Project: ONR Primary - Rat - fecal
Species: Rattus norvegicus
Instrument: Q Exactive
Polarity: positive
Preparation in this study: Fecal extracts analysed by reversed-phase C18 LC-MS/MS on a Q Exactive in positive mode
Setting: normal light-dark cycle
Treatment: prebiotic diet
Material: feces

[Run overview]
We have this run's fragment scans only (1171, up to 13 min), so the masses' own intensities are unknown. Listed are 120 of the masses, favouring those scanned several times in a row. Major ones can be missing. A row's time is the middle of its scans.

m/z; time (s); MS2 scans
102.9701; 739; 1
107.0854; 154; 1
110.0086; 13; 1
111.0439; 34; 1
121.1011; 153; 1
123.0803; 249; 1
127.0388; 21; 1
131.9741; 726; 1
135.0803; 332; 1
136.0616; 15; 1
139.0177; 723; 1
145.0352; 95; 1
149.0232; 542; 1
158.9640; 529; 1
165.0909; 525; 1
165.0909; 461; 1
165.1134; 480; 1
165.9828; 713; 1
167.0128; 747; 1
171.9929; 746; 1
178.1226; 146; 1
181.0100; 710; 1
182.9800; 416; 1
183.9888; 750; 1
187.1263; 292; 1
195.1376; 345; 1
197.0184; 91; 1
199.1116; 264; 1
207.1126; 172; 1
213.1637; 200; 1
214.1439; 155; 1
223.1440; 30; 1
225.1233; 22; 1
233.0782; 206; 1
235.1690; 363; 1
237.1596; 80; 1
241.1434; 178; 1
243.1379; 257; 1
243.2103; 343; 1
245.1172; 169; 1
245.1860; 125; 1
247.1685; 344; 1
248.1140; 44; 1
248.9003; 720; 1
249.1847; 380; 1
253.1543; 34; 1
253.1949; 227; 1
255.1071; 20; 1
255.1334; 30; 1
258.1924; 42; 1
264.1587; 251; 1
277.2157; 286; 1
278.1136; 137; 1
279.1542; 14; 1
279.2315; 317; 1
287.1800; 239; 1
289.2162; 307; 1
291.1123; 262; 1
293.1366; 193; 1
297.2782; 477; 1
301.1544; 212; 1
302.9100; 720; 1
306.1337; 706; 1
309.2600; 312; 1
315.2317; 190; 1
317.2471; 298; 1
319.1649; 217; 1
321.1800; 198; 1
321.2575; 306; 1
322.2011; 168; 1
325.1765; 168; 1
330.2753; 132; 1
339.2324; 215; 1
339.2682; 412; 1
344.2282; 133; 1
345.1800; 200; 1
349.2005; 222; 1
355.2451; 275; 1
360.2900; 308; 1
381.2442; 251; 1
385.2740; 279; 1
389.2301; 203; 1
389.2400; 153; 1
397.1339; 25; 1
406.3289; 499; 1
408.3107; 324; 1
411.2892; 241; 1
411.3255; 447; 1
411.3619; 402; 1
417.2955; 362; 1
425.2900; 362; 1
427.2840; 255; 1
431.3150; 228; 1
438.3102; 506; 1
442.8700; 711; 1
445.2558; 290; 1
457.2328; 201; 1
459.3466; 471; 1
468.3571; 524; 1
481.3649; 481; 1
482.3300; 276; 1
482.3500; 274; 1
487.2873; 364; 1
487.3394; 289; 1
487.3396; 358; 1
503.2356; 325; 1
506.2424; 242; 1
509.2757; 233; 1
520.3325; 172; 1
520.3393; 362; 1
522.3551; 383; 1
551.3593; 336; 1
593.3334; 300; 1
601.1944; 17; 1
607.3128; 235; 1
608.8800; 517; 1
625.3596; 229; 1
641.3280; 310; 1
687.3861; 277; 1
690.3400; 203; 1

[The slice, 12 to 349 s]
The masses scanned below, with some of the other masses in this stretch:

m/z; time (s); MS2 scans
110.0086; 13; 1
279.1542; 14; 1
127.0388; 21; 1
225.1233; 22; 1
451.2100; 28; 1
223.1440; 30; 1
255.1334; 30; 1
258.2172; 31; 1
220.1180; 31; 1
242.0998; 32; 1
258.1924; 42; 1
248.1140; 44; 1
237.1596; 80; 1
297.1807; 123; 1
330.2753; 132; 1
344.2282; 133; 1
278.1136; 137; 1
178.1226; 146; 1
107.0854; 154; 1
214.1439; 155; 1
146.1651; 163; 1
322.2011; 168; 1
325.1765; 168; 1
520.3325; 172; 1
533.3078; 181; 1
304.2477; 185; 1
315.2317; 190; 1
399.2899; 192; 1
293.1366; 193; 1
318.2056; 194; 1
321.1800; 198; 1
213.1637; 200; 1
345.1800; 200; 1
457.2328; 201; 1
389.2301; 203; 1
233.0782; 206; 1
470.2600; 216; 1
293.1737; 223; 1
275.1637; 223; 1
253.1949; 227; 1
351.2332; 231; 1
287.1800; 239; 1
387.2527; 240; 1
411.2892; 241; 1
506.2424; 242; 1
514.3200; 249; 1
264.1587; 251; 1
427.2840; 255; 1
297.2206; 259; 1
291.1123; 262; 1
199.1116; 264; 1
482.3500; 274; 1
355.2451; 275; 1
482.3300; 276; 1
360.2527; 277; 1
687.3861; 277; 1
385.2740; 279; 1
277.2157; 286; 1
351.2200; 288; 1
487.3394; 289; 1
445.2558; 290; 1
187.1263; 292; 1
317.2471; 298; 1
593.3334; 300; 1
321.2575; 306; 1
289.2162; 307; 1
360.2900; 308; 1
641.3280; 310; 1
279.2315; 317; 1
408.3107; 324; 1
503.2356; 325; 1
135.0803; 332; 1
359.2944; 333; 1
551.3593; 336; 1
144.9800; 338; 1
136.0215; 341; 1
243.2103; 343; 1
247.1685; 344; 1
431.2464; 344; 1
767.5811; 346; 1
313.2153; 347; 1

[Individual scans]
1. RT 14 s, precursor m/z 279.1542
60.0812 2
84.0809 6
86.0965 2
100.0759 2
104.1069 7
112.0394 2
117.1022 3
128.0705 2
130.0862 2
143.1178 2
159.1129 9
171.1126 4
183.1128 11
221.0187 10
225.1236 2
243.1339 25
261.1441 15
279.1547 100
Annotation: Ion formula probably C11H23N2O6+. Estimated probability 0.70.
Chance of each structure:
  NC(CCCCNCC(=O)C(O)C(O)CO)C(=O)O as [M+H]+, p=19%
  C[N+](C)(C)CC(=O)NC1C(O)OC(CO)C(O)C1O as [M]+, p=5%
  other, p=76%
Peak assignments:
  60.0812 C3H10N+
  84.0809 C5H10N+
  86.0965 C5H12N+
  100.0759 C5H10NO+
  104.1069 C5H14NO+
  112.0394 C5H6NO2+
  117.1022 C5H13N2O+
  128.0705 C6H10NO2+
  130.0862 C6H12NO2+
  143.1178 C7H15N2O+
  159.1129 C7H15N2O2+
  171.1126 C8H15N2O2+
  183.1128 C9H15N2O2+
  225.1236 C11H17N2O3+
  243.1339 C11H19N2O4+
  261.1441 C11H21N2O5+
  279.1547 C11H23N2O6+ precursor

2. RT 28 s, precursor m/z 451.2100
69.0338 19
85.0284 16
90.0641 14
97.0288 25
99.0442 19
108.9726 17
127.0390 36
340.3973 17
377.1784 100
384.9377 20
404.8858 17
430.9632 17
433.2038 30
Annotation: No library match. No confident formula. By mass alone: 127.0390 C6H7O3+, 99.0442 C5H7O2+, 97.0288 C5H5O2+, 85.0284 C4H5O2+, 69.0338 C4H5O+.

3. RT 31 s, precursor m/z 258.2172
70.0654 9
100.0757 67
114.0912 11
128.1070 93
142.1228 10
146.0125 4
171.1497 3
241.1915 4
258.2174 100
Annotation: Ion C13H28N3O2+, likely [M+H]+ of C13H27N3O2; structure open. Estimated probability 0.87.
Chance of each structure for C13H27N3O2 [M+H]+:
  CCCC(=O)NCCCCNCCCNC(C)=O (in silico), p=12%
  CCCC(=O)NCCCNCCCCNC(C)=O (in silico), p=7%
  other, p=81%
Peak assignments:
  70.0654 C4H8N+
  100.0757 C5H10NO+
  114.0912 C6H12NO+
  128.1070 C7H14NO+
  142.1228 C8H16NO+
  258.2174 C13H28N3O2+ precursor

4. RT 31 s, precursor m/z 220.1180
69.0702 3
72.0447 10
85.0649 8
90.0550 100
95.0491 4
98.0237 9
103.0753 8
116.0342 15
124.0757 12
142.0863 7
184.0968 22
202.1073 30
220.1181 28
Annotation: Neutral formula C9H17NO5 ([M+H]+); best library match pantothenic acid, SMILES CC(C)(CO)C(O)C(=O)NCCC(=O)O.
Peak assignments:
  69.0702 C5H9+
  72.0447 C3H6NO+
  85.0649 C5H9O+
  90.0550 C3H8NO2+
  95.0491 C6H7O+
  98.0237 C4H4NO2+
  103.0753 C5H11O2+
  116.0342 C4H6NO3+
  124.0757 C7H10NO+
  142.0863 C7H12NO2+
  184.0968 C9H14NO3+
  202.1073 C9H16NO4+
  220.1181 C9H18NO5+ precursor

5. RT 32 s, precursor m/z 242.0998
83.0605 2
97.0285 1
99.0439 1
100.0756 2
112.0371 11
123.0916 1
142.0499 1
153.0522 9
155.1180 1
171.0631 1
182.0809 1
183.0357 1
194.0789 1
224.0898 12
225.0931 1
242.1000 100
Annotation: Elutes with scan 4, and together they fit one molecule, C9H17NO5, as [M+H]+ there and [M+Na]+ here. [M+Na]+, C9H17NO5, CC(C)(CO)C(O)C(=O)NCCC(=O)O, pantothenic acid [level 2].
Peak assignments:
  112.0371 C3H7NNaO2+
  153.0522 C6H10NaO3+
  171.0631 C6H12NaO4+
  194.0789 C8H13NNaO3+
  224.0898 C9H15NNaO4+
  242.1000 C9H17NNaO5+ precursor

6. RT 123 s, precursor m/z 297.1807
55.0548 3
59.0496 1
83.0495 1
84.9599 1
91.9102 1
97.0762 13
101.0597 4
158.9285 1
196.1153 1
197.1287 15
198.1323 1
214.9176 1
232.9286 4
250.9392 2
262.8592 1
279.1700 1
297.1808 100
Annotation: Ion formula probably C15H25N2O4+. Estimated probability 0.63.
Peak assignments:
  55.0548 C4H7+
  83.0495 C5H7O+
  97.0762 C5H9N2+
  101.0597 C5H9O2+
  197.1287 C10H17N2O2+
  297.1808 C15H25N2O4+ precursor

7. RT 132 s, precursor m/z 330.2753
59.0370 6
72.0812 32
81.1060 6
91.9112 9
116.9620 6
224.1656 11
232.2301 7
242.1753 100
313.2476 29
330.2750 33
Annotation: Ion C17H36N3O3+, likely [M+H]+ of C17H35N3O3; structure open. Estimated probability 0.92.
Chance of each structure for C17H35N3O3 [M+H]+:
  NCCCCNCCCNC(=O)CCCCCCCCC(=O)O (in silico), p=14%
  NCCCNCCCCNC(=O)CCCCCCCCC(=O)O (in silico), p=7%
  other, p=79%
Peak assignments:
  72.0812 C4H10N+
  242.1753 C13H24NO3+
  313.2476 C17H33N2O3+
  330.2750 C17H36N3O3+ precursor

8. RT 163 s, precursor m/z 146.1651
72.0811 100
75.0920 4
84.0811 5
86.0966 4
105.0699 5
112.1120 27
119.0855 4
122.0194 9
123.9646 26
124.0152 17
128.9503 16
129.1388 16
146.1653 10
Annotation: Ion C7H20N3+, likely [M+H]+ of C7H19N3; structure open. Estimated probability 0.97. Likely class: Organonitrogen compounds.
Chance of each structure for C7H19N3 [M+H]+:
  spermidine, NCCCCNCCCN, p=22%
  other, p=78%
Peak assignments:
  72.0811 C4H10N+
  129.1388 C7H17N2+
  146.1653 C7H20N3+ precursor

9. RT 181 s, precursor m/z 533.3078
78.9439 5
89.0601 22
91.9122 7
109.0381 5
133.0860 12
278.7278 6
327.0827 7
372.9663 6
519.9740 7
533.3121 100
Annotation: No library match. No confident formula. By mass alone: 133.0860 C6H13O3+, 89.0601 C4H9O2+.

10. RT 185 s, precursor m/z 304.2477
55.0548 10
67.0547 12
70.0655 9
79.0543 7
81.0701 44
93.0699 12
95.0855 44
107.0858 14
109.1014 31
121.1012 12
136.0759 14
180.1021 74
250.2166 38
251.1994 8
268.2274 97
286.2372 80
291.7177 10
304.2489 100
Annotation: Ion C16H34NO4+, likely [M+H]+ of C16H33NO4; structure open. Estimated probability 0.95.
Peak assignments:
  55.0548 C4H7+
  67.0547 C5H7+
  70.0655 C4H8N+
  79.0543 C6H7+
  81.0701 C6H9+
  93.0699 C7H9+
  95.0855 C7H11+
  107.0858 C8H11+
  109.1014 C8H13+
  121.1012 C9H13+
  136.0759 C8H10NO+
  250.2166 C16H28NO+
  268.2274 C16H30NO2+
  286.2372 C16H32NO3+
  304.2489 C16H34NO4+ precursor

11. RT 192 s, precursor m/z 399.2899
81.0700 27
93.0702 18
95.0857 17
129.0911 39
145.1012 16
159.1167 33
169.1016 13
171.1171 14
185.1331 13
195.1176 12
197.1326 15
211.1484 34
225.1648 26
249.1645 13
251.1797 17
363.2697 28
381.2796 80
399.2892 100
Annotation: Composition C26H39O3+; not identified further. Estimated probability 0.99.
Peak assignments:
  81.0700 C6H9+
  93.0702 C7H9+
  95.0857 C7H11+
  129.0911 C7H13O2+
  145.1012 C11H13+
  159.1167 C12H15+
  169.1016 C13H13+
  171.1171 C13H15+
  185.1331 C14H17+
  195.1176 C15H15+
  197.1326 C15H17+
  211.1484 C16H19+
  225.1648 C17H21+
  251.1797 C19H23+
  363.2697 C26H35O+
  381.2796 C26H37O2+
  399.2892 C26H39O3+ precursor

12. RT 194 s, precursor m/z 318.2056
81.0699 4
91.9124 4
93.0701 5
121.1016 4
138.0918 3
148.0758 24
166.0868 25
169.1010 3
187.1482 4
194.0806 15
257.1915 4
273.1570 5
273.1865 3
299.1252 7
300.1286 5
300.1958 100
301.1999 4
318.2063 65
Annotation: Composition C19H28NO3+; not identified further. Estimated probability 0.99.
Peak assignments:
  93.0701 C7H9+
  148.0758 C9H10NO+
  166.0868 C9H12NO2+
  194.0806 C10H12NO3+
  300.1958 C19H26NO2+
  318.2063 C19H28NO3+ precursor

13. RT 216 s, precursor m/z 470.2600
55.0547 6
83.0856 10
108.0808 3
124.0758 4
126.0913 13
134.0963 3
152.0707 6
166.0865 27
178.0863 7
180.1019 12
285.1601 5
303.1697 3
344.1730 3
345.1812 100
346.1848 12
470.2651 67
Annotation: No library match. No confident formula. By mass alone: 152.0707 C8H10NO2+, 126.0913 C7H12NO+, 83.0856 C6H11+, 55.0547 C4H7+.

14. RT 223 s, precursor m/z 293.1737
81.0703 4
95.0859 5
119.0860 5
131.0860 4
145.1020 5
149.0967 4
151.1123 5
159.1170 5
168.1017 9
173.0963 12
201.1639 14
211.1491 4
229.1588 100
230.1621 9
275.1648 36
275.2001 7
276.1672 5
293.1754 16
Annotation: Ion formula probably C17H25O4+. Estimated probability 0.80.
Peak assignments:
  81.0703 C6H9+
  95.0859 C7H11+
  119.0860 C9H11+
  145.1020 C11H13+
  149.0967 C10H13O+
  151.1123 C10H15O+
  159.1170 C12H15+
  173.0963 C12H13O+
  201.1639 C15H21+
  229.1588 C16H21O+
  275.1648 C17H23O3+
  293.1754 C17H25O4+ precursor

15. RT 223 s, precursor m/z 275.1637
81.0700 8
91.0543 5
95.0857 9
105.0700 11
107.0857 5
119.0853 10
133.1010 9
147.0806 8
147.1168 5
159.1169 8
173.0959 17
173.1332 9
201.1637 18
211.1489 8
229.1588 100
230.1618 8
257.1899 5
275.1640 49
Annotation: Level 3: related to the [M+H]+ ion of Quadrone, CC1(C)CC23C4COC(=O)C2CCC1C3CC4=O, with +C2H2 (+26.0157 Da). 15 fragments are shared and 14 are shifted. Ion C17H23O3+, neutral C17H22O3. The scaffold is a hypothesis.
Peak assignments:
  81.0700 C6H9+
  91.0543 C7H7+
  95.0857 C7H11+
  105.0700 C8H9+
  107.0857 C8H11+
  119.0853 C9H11+
  133.1010 C10H13+
  147.0806 C10H11O+
  147.1168 C11H15+
  159.1169 C12H15+
  173.0959 C12H13O+
  173.1332 C13H17+
  201.1637 C15H21+
  211.1489 C16H19+
  229.1588 C16H21O+
  275.1640 C17H23O3+ precursor

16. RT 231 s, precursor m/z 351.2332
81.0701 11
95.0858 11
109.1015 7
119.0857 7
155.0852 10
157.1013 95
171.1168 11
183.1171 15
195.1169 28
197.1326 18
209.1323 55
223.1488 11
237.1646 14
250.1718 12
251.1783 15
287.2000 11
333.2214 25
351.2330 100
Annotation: Composition C24H31O2+; not identified further. Estimated probability 0.96.
Peak assignments:
  81.0701 C6H9+
  95.0858 C7H11+
  109.1015 C8H13+
  119.0857 C9H11+
  155.0852 C12H11+
  157.1013 C12H13+
  171.1168 C13H15+
  183.1171 C14H15+
  195.1169 C15H15+
  197.1326 C15H17+
  209.1323 C16H17+
  223.1488 C17H19+
  237.1646 C18H21+
  250.1718 C19H22+•
  287.2000 C19H27O2+
  333.2214 C24H29O+
  351.2330 C24H31O2+ precursor

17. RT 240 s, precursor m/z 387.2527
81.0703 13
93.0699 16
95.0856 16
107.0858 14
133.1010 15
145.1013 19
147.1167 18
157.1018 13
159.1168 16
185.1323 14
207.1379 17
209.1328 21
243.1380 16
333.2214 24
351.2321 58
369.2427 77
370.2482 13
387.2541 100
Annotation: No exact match. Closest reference: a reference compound, CC(CCC(=O)O)C1CCC2C3C(=O)CC4CC(=O)CCC4(C)C3CCC12C ([M+H]+ 389.2686), shifted by -2.0157 (-H2). (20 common, 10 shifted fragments) So [M+H]+ of C24H34O4. The link is tentative.
Peak assignments:
  81.0703 C6H9+
  93.0699 C7H9+
  95.0856 C7H11+
  107.0858 C8H11+
  133.1010 C10H13+
  145.1013 C11H13+
  147.1167 C11H15+
  157.1018 C12H13+
  159.1168 C12H15+
  185.1323 C14H17+
  207.1379 C13H19O2+
  209.1328 C16H17+
  333.2214 C24H29O+
  351.2321 C24H31O2+
  369.2427 C24H33O3+
  387.2541 C24H35O4+ precursor

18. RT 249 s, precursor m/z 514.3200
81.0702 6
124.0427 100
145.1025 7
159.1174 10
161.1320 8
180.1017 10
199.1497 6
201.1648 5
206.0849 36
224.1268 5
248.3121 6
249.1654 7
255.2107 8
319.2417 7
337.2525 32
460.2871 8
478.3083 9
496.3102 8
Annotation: Ion C27H48NO6S+, likely [M+H]+ of C27H47NO6S; structure open. Estimated probability 0.95.
Chance of each structure for C27H47NO6S [M+H]+:
  CC(CCC(=O)NCCS(C)(=O)=O)C1CCC2C3C(O)CC4CC(O)CCC4(C)C3CC(O)C12C, p=17%
  CC(CCC(=O)NCCS(C)(=O)=O)C1CCC2C3C(O)C(O)C4CC(O)CCC4(C)C3CCC12C (in silico), p=4%
  other, p=79%
Peak assignments:
  81.0702 C6H9+
  124.0427 C3H10NO2S+
  159.1174 C12H15+
  161.1320 C12H17+
  180.1017 C10H14NO2+
  201.1648 C15H21+
  206.0849 C8H16NO3S+
  255.2107 C19H27+
  319.2417 C24H31+
  337.2525 C24H33O+
  460.2871 C27H42NO3S+
  496.3102 C27H46NO5S+

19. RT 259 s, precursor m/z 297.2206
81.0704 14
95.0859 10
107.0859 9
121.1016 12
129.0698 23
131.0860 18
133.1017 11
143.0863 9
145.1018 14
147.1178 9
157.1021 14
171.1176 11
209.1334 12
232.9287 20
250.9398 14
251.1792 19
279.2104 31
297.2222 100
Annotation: Composition C21H29O+; not identified further. Estimated probability 1.00. Likely class: Steroids and steroid derivatives.
Peak assignments:
  81.0704 C6H9+
  95.0859 C7H11+
  107.0859 C8H11+
  121.1016 C9H13+
  129.0698 C10H9+
  131.0860 C10H11+
  133.1017 C10H13+
  143.0863 C11H11+
  145.1018 C11H13+
  147.1178 C11H15+
  157.1021 C12H13+
  171.1176 C13H15+
  209.1334 C16H17+
  251.1792 C19H23+
  279.2104 C21H27+
  297.2222 C21H29O+ precursor

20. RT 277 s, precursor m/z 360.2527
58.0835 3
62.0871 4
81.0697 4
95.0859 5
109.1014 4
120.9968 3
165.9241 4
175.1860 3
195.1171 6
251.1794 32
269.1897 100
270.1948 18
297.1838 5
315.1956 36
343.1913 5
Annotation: Composition C22H34NO3+; not identified further. Estimated probability 1.00.
Peak assignments:
  95.0859 C7H11+
  109.1014 C8H13+
  195.1171 C15H15+
  251.1794 C19H23+
  269.1897 C19H25O+
  315.1956 C20H27O3+

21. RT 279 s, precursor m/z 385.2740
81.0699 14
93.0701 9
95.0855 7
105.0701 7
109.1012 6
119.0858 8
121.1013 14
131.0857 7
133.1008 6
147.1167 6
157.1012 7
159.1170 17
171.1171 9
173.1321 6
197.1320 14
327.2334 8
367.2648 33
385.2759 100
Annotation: Composition C25H37O3+; not identified further. Estimated probability 1.00.
Peak assignments:
  81.0699 C6H9+
  93.0701 C7H9+
  95.0855 C7H11+
  105.0701 C8H9+
  109.1012 C8H13+
  119.0858 C9H11+
  121.1013 C9H13+
  131.0857 C10H11+
  133.1008 C10H13+
  147.1167 C11H15+
  157.1012 C12H13+
  159.1170 C12H15+
  171.1171 C13H15+
  173.1321 C13H17+
  197.1320 C15H17+
  327.2334 C22H31O2+
  367.2648 C25H35O2+
  385.2759 C25H37O3+ precursor

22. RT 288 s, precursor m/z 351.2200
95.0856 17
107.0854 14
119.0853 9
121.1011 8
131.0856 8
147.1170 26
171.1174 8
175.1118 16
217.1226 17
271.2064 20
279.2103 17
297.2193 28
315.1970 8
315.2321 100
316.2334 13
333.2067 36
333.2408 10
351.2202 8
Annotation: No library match. No confident formula. By mass alone: 171.1174 C13H15+, 147.1170 C11H15+, 131.0856 C10H11+, 121.1011 C9H13+, 119.0853 C9H11+, 107.0854 C8H11+, 95.0856 C7H11+.

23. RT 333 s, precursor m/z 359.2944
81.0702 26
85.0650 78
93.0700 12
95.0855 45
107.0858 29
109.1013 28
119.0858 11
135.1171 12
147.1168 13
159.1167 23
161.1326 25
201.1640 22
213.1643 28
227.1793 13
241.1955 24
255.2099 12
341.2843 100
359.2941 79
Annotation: Composition C24H39O2+; not identified further. Estimated probability 1.00.
Peak assignments:
  81.0702 C6H9+
  85.0650 C5H9O+
  93.0700 C7H9+
  95.0855 C7H11+
  107.0858 C8H11+
  109.1013 C8H13+
  119.0858 C9H11+
  135.1171 C10H15+
  147.1168 C11H15+
  159.1167 C12H15+
  161.1326 C12H17+
  201.1640 C15H21+
  213.1643 C16H21+
  227.1793 C17H23+
  241.1955 C18H25+
  341.2843 C24H37O+
  359.2941 C24H39O2+ precursor

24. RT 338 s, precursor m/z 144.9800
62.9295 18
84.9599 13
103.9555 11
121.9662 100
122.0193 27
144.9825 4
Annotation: Reads as inorganic or metal-containing ion. Estimated probability 0.80.

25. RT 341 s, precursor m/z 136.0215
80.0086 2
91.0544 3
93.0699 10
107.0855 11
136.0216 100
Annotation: Ion formula probably C7H6NS+.

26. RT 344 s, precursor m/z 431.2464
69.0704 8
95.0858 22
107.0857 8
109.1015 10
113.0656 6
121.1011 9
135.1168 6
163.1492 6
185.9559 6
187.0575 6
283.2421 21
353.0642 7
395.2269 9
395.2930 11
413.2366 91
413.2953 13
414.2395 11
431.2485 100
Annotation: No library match. No confident formula. Mass differences fit H2O to 413.2366. By mass alone: 135.1168 C10H15+, 121.1011 C9H13+, 109.1015 C8H13+, 107.0857 C8H11+, 95.0858 C7H11+, 69.0704 C5H9+.

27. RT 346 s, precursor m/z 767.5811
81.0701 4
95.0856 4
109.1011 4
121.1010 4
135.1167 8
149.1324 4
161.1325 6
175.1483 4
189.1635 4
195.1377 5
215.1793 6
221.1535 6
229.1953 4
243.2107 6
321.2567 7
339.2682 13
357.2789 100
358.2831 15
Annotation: Tentatively CC(CCC(=O)OC1CCC2(C)C(CCC3C2CC(O)C2(C)C(C(C)CCC(=O)O)CCC32)C1)C1CCC2C3CCC4CC(O)CCC4(C)C3CC(O)C12C or a related isomer (C48H78O7, [M+H]+). Estimated probability 0.51.
Peak assignments:
  81.0701 C6H9+
  95.0856 C7H11+
  109.1011 C8H13+
  121.1010 C9H13+
  135.1167 C10H15+
  149.1324 C11H17+
  161.1325 C12H17+
  175.1483 C13H19+
  195.1377 C12H19O2+
  215.1793 C16H23+
  221.1535 C14H21O2+
  229.1953 C17H25+
  243.2107 C18H27+
  321.2567 C24H33+
  339.2682 C24H35O+
  357.2789 C24H37O2+

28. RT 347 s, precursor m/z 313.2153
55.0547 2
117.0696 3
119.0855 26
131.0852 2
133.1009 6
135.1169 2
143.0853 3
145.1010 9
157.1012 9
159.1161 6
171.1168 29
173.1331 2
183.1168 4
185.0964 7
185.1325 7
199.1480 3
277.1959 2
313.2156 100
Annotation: Ion formula probably C21H29O2+. Estimated probability 0.81.
Peak assignments:
  55.0547 C4H7+
  117.0696 C9H9+
  119.0855 C9H11+
  131.0852 C10H11+
  133.1009 C10H13+
  135.1169 C10H15+
  143.0853 C11H11+
  145.1010 C11H13+
  157.1012 C12H13+
  159.1161 C12H15+
  171.1168 C13H15+
  173.1331 C13H17+
  183.1168 C14H15+
  185.0964 C13H13O+
  185.1325 C14H17+
  199.1480 C15H19+
  277.1959 C21H25+
  313.2156 C21H29O2+ precursor

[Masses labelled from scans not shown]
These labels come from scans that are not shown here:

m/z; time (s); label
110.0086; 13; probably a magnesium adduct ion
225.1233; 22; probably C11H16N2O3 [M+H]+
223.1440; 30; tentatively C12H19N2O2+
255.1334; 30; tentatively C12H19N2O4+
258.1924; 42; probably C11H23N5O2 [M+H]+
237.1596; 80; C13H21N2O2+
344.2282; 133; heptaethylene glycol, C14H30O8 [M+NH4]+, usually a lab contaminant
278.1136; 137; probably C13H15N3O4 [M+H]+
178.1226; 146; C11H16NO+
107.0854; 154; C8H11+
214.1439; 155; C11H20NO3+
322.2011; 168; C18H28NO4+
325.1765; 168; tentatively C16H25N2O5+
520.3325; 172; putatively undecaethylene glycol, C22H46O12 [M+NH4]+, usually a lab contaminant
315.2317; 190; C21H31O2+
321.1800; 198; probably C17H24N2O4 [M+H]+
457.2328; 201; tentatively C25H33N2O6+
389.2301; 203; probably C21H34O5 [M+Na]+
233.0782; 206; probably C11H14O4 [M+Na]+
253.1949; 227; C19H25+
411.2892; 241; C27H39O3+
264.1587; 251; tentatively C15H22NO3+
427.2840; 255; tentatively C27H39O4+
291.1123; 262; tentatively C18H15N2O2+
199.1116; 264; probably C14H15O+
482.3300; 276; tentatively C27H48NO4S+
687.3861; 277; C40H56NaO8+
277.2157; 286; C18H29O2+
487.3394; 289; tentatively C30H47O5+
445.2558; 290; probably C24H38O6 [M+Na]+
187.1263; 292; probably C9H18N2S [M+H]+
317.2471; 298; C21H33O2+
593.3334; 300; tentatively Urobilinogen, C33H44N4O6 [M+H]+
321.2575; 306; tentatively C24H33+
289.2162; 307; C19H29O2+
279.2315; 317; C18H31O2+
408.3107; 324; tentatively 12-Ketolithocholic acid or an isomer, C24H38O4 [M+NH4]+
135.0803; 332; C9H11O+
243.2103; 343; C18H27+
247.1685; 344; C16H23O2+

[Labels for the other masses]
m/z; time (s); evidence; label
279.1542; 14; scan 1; tentatively C11H23N2O6+
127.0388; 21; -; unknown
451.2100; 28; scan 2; unknown
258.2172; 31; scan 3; probably C13H27N3O2 [M+H]+
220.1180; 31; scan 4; putatively pantothenic acid, C9H17NO5 [M+H]+
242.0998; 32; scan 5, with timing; probably [M+Na]+ of the molecule that gives 220.1180 (putatively pantothenic acid)
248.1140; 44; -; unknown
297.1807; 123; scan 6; tentatively C15H25N2O4+
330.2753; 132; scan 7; probably C17H35N3O3 [M+H]+
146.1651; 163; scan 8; probably C7H19N3 [M+H]+
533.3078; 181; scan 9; unknown
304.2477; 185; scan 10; probably C16H33NO4 [M+H]+
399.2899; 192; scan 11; C26H39O3+
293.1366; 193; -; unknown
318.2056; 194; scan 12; C19H28NO3+
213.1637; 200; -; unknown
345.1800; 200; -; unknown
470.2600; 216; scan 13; unknown
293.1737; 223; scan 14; tentatively C17H25O4+
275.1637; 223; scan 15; probably C17H22O3 [M+H]+
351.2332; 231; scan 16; C24H31O2+
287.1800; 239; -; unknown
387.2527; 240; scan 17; probably C24H34O4 [M+H]+
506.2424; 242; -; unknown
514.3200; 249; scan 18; probably C27H47NO6S [M+H]+
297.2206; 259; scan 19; C21H29O+
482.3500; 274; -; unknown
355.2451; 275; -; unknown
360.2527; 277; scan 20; C22H34NO3+
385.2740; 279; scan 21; C25H37O3+
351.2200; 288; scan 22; unknown
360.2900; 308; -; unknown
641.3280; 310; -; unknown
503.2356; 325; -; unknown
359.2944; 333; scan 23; C24H39O2+
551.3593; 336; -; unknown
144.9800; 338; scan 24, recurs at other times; probably an inorganic or metal-containing ion (perhaps background, or a peak's tail)
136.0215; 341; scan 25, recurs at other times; tentatively C7H6NS+ (perhaps background, or a peak's tail)
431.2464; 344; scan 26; unknown
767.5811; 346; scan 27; tentatively CC(CCC(=O)OC1CCC2(C)C(CCC3C2CC(O)C2(C)C(C(C)CCC(=O)O)CCC32)C1)C1CCC2C3CCC4CC(O)CCC4(C)C3CC(O)C12C or an isomer, C48H78O7 [M+H]+
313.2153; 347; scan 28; tentatively C21H29O2+

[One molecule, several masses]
- At 31 s, 2 masses probably come from one molecule, putatively pantothenic acid (C9H17NO5): 220.1180 [M+H]+ and 242.0998 [M+Na]+.